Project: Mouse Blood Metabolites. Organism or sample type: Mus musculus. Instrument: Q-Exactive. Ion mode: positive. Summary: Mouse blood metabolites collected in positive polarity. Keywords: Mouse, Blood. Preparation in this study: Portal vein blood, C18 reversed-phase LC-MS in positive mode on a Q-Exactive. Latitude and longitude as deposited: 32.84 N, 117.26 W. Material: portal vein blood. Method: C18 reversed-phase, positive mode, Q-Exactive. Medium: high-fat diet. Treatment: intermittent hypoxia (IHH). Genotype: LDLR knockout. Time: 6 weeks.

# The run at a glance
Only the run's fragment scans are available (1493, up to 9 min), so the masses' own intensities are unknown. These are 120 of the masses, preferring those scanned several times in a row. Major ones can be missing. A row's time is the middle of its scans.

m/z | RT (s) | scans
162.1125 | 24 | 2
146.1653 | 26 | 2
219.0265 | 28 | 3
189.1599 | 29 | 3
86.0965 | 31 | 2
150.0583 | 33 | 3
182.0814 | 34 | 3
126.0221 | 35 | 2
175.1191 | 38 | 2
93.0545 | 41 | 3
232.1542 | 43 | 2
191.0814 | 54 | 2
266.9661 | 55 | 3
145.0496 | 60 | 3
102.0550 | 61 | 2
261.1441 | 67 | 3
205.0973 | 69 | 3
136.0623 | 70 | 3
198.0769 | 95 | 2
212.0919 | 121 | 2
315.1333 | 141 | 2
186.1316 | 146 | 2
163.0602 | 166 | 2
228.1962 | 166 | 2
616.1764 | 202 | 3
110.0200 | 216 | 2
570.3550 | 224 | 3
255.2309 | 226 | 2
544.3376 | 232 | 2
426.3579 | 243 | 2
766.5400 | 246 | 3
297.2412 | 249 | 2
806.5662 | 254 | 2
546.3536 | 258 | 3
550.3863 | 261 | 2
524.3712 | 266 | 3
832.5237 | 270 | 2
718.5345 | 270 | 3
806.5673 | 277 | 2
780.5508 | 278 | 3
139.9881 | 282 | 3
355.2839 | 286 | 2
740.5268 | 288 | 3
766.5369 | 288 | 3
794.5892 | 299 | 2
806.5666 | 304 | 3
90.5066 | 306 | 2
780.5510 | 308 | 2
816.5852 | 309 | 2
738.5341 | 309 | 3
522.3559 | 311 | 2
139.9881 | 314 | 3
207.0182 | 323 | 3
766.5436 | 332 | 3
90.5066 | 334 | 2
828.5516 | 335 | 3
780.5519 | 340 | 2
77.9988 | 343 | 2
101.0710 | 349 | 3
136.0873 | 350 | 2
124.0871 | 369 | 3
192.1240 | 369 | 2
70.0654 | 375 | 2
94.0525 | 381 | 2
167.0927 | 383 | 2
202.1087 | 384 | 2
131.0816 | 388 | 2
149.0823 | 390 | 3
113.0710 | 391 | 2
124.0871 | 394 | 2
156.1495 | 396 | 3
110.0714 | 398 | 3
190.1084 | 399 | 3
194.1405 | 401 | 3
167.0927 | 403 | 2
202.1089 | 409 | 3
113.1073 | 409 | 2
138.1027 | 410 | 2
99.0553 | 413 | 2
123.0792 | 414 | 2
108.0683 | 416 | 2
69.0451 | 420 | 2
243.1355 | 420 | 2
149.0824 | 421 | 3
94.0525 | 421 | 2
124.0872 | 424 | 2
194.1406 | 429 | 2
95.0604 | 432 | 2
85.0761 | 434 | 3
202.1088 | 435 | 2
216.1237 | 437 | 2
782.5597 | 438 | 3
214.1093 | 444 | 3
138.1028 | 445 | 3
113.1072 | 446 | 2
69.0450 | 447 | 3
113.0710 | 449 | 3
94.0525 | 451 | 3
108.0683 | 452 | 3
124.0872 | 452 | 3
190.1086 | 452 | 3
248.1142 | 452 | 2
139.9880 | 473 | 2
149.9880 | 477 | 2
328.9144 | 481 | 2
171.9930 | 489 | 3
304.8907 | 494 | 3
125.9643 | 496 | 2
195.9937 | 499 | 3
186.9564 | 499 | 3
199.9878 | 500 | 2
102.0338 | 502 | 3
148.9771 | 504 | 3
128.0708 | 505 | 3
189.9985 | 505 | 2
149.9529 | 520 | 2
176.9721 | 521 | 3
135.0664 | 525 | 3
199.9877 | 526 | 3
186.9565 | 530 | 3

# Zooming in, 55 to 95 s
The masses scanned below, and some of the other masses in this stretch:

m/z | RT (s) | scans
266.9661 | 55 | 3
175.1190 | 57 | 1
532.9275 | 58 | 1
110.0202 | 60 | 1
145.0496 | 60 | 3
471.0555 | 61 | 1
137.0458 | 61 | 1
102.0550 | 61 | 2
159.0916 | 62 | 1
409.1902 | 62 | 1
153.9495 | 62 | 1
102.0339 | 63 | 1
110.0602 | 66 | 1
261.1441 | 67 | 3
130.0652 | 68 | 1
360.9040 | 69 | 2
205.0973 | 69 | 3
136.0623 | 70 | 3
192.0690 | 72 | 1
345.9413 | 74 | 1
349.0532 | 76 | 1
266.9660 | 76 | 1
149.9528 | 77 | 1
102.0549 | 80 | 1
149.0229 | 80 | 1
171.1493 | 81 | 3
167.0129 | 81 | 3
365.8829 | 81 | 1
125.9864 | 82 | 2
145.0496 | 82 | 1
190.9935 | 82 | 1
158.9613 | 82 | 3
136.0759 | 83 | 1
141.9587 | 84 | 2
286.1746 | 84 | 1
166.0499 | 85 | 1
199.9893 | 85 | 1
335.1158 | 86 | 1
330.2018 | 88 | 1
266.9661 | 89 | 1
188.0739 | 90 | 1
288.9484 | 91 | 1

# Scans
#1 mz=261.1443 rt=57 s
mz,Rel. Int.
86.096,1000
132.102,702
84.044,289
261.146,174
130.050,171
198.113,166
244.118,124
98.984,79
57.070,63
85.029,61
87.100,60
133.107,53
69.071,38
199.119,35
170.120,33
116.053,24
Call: C11H20N2O5, seen as [M+H]+. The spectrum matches gamma-Glutamylleucine, CC(C)CC(N=C(O)CCC(N)C(=O)O)C(=O)O (MSI level 2). No standard was run, so an isomer is possible. Belongs to Carboxylic acids and derivatives.
Annotated peaks:
m/z 261.146 C11H21N2O5+ (precursor)
m/z 244.118 C11H18NO5+
m/z 198.113 C10H16NO3+
m/z 132.102 C6H14NO2+
m/z 130.050 C5H8NO3+
m/z 86.096 C5H12N+
m/z 84.044 C4H6NO+

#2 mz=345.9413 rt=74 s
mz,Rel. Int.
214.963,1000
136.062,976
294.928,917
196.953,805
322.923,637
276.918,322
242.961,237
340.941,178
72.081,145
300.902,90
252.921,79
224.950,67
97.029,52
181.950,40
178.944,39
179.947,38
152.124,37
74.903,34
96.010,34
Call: Reads as inorganic or metal-containing ion.

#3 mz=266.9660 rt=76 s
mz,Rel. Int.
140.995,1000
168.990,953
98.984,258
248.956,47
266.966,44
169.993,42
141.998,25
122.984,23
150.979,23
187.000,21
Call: [M+H]+ of C3H8O10P2, probably 2,3-Bisphosphoglyceric acid, O=C(O)C(COP(=O)(O)O)OP(=O)(O)O. Likely class: Organic phosphonic acids and derivatives.
Possible structures for C3H8O10P2 [M+H]+ (probability):
2,3-Bisphosphoglyceric acid, O=C(O)C(COP(=O)(O)O)OP(=O)(O)O: 0.77
1,3-Bisphosphoglyceric acid, O=C(OP(=O)(O)O)C(O)COP(=O)(O)O: 0.09
(1,2-dihydroxy-3-oxo-3-phosphonooxypropyl)phosphonic acid, O=C(OP(=O)(O)O)C(O)C(O)P(=O)(O)O: 0.03
none of these: 0.11
Annotated peaks:
m/z 266.966 C3H9O10P2+ (precursor)
m/z 248.956 C3H7O9P2+
m/z 168.990 C3H6O6P+
m/z 140.995 C2H6O5P+
m/z 98.984 H4O4P+

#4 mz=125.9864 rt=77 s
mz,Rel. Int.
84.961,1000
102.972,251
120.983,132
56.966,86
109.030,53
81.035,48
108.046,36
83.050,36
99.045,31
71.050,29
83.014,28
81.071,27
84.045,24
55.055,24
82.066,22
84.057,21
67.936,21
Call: Reads as calcium adduct ion (CaC3H4NO2+).

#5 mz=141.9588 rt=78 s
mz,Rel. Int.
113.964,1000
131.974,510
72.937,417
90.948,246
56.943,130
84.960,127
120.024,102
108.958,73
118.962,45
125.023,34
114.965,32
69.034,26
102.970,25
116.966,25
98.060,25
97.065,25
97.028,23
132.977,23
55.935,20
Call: Reads as inorganic or metal-containing ion.

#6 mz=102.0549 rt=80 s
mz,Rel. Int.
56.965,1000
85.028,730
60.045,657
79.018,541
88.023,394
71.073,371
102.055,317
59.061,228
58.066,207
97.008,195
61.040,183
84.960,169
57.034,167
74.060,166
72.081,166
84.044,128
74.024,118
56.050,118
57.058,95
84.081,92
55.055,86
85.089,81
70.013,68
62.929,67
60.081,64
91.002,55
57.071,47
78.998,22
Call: The ion is C4H8NO2+. Much of the strong signal is not assigned to this ion.

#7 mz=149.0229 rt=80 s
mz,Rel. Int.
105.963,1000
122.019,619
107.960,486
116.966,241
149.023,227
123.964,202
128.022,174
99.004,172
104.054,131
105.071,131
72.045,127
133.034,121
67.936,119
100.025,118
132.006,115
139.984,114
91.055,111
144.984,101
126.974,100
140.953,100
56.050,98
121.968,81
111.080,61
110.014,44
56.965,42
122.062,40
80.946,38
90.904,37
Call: By mass alone: 72.045 C3H6NO+. No confident formula. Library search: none.

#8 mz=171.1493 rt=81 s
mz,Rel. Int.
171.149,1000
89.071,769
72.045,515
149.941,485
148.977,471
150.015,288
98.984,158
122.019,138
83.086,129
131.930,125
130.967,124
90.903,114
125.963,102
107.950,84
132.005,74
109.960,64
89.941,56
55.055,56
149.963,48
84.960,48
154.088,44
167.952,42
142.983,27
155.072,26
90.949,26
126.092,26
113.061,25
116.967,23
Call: Tentative composition C9H19N2O+. This scan alone may not settle the call.

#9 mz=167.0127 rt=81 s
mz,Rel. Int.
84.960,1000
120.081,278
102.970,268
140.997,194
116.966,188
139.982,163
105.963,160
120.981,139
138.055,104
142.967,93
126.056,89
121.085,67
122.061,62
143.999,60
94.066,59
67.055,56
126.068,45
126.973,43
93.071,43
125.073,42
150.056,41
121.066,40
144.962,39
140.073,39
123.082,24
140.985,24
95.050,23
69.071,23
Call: Reads as inorganic or metal-containing ion.

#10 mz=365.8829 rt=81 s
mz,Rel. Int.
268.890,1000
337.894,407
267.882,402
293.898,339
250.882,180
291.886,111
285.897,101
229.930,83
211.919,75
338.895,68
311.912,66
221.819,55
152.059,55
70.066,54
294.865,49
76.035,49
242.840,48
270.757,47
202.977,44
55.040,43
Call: Reads as inorganic or metal-containing ion.

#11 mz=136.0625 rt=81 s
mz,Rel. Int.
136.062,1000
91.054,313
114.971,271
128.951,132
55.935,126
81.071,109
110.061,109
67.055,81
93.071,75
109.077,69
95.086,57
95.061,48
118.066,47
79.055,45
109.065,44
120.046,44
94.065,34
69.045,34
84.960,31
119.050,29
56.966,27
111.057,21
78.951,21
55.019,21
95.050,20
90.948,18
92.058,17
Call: Tentative composition C5H6N5+. This spectrum alone may not be enough to confirm it.

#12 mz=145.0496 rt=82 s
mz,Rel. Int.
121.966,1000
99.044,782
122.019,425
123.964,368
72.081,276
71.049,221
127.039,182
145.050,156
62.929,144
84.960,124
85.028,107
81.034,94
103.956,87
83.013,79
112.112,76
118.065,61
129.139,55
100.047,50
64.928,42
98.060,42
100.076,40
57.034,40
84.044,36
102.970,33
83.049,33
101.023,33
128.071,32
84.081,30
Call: The ion is C6H9O4+. Much of the strong signal is not assigned to this ion.

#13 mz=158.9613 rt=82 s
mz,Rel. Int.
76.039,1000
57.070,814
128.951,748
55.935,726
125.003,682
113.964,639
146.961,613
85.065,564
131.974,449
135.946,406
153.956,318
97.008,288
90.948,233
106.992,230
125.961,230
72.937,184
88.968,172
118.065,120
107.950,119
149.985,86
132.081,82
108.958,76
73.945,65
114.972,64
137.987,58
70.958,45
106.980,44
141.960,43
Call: Reads as salt cluster ion.

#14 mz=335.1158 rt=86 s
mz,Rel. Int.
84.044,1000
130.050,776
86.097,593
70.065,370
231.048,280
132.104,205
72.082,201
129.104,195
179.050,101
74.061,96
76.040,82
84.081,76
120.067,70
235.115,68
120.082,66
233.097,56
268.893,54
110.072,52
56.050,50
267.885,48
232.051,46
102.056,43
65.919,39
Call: By mass alone: 130.050 C5H8NO3+, 120.082 C8H10N+, 86.097 C5H12N+, 84.081 C5H10N+, 84.044 C4H6NO+, 76.040 C2H6NO2+, 74.061 C3H8NO+, 72.082 C4H10N+, 70.065 C4H8N+, 56.050 C3H6N+. Possible markers: 86.097 (leucine or isoleucine immonium), 84.044 (glutamate or glutamine fragment), 70.065 (proline immonium). No confident formula. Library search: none.

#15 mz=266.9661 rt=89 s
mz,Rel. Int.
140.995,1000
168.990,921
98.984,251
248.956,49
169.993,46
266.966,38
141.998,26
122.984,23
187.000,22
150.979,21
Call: [M+H]+ of C3H8O10P2, probably 2,3-Bisphosphoglyceric acid, O=C(O)C(COP(=O)(O)O)OP(=O)(O)O. Likely class: Organic phosphonic acids and derivatives.
Possible structures for C3H8O10P2 [M+H]+ (probability):
2,3-Bisphosphoglyceric acid, O=C(O)C(COP(=O)(O)O)OP(=O)(O)O: 0.77
1,3-Bisphosphoglyceric acid, O=C(OP(=O)(O)O)C(O)COP(=O)(O)O: 0.09
(1,2-dihydroxy-3-oxo-3-phosphonooxypropyl)phosphonic acid, O=C(OP(=O)(O)O)C(O)C(O)P(=O)(O)O: 0.03
none of these: 0.11
Annotated peaks:
m/z 266.966 C3H9O10P2+ (precursor)
m/z 248.956 C3H7O9P2+
m/z 168.990 C3H6O6P+
m/z 140.995 C2H6O5P+
m/z 98.984 H4O4P+

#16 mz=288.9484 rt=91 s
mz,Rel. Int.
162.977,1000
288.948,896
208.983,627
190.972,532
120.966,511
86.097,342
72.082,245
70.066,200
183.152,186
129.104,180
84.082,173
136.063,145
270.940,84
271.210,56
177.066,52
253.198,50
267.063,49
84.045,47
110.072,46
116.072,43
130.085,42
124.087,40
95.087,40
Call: Appears at about the same time as scan 15, and together they fit one molecule, C3H8O10P2, as [M+H]+ there and [M+Na]+ here. Without that clue: Losses from the precursor: HPO3 to 208.983, H3PO4 to 190.972. By mass alone: 86.097 C5H12N+, 84.082 C5H10N+, 72.082 C4H10N+, 70.066 C4H8N+. Possible markers: 86.097 (leucine or isoleucine immonium), 84.082 (lysine or pipecolate immonium), 70.066 (proline immonium). No confident formula. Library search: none.

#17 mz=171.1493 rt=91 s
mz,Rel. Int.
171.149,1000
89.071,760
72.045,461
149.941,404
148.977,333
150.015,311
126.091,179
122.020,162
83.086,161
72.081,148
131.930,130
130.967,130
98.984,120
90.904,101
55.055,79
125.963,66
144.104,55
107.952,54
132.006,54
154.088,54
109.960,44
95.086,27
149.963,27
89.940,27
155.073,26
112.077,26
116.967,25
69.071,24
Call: Tentatively 3-Cyclohexyl-1,1-dimethylurea, CN(C)C(=O)NC1CCCCC1 or a related isomer (C9H18N2O, [M+H]+). This scan alone may not settle the call.
Possible structures for C9H18N2O [M+H]+ (probability):
3-Cyclohexyl-1,1-dimethylurea, CN(C)C(=O)NC1CCCCC1: 0.41
none of these: 0.59
Annotated peaks:
m/z 171.149 C9H19N2O+ (precursor)
m/z 126.091 C7H12NO+
m/z 89.071 C3H9N2O+
m/z 83.086 C6H11+
m/z 72.081 C4H10N+
m/z 72.045 C3H6NO+
m/z 55.055 C4H7+

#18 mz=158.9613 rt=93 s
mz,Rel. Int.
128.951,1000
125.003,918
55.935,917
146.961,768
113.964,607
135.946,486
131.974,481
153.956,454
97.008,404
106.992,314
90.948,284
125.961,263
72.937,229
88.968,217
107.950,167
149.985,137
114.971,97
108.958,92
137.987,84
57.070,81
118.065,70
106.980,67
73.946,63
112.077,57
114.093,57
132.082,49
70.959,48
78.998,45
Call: Reads as salt cluster ion.

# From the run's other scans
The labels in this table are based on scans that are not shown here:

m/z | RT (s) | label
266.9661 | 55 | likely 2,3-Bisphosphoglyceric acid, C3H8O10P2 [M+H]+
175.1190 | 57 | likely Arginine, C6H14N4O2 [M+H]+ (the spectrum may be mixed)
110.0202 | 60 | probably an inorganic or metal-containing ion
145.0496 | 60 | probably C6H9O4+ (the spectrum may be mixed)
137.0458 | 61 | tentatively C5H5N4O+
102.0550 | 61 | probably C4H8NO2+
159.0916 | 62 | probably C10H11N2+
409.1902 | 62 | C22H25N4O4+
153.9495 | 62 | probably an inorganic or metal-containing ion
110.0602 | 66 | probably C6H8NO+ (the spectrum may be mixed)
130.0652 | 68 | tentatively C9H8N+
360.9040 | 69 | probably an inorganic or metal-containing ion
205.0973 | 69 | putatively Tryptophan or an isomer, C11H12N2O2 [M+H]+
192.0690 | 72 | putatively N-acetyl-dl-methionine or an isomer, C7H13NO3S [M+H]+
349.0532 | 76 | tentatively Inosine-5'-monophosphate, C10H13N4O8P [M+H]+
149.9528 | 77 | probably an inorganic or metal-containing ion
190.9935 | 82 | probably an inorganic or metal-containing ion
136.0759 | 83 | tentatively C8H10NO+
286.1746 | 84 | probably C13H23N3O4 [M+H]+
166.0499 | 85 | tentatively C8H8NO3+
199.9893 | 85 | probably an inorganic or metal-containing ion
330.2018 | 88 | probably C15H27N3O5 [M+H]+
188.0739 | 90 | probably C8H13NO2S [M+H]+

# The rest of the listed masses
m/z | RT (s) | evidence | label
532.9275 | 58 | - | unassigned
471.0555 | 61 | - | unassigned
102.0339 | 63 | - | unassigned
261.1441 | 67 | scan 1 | putatively gamma-Glutamylleucine or an isomer, C11H20N2O5 [M+H]+
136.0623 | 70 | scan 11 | tentatively C5H6N5+
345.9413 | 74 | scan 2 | probably an inorganic or metal-containing ion
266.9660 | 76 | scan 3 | likely 2,3-Bisphosphoglyceric acid, C3H8O10P2 [M+H]+
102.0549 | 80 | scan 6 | probably C4H8NO2+ (the spectrum may be mixed)
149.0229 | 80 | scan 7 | unassigned
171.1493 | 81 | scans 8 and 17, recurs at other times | tentatively 3-Cyclohexyl-1,1-dimethylurea or an isomer, C9H18N2O [M+H]+ (perhaps background, or a peak's tail)
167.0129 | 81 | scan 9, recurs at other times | probably an inorganic or metal-containing ion (perhaps background, or a peak's tail)
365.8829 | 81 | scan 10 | probably an inorganic or metal-containing ion
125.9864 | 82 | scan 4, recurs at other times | probably a calcium adduct ion (perhaps background, or a peak's tail)
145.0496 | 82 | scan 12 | probably C6H9O4+ (the spectrum may be mixed)
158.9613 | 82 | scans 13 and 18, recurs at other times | probably a salt cluster ion (perhaps background, or a peak's tail)
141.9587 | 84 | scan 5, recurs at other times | probably an inorganic or metal-containing ion (perhaps background, or a peak's tail)
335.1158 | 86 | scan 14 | unassigned
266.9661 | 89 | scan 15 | likely 2,3-Bisphosphoglyceric acid, C3H8O10P2 [M+H]+
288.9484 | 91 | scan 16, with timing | probably [M+Na]+ of the molecule that gives 266.9661 (likely 2,3-Bisphosphoglyceric acid)

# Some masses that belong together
- At 89 s, 2 masses probably come from one molecule, likely 2,3-Bisphosphoglyceric acid (C3H8O10P2): 266.9661 [M+H]+ and 288.9484 [M+Na]+.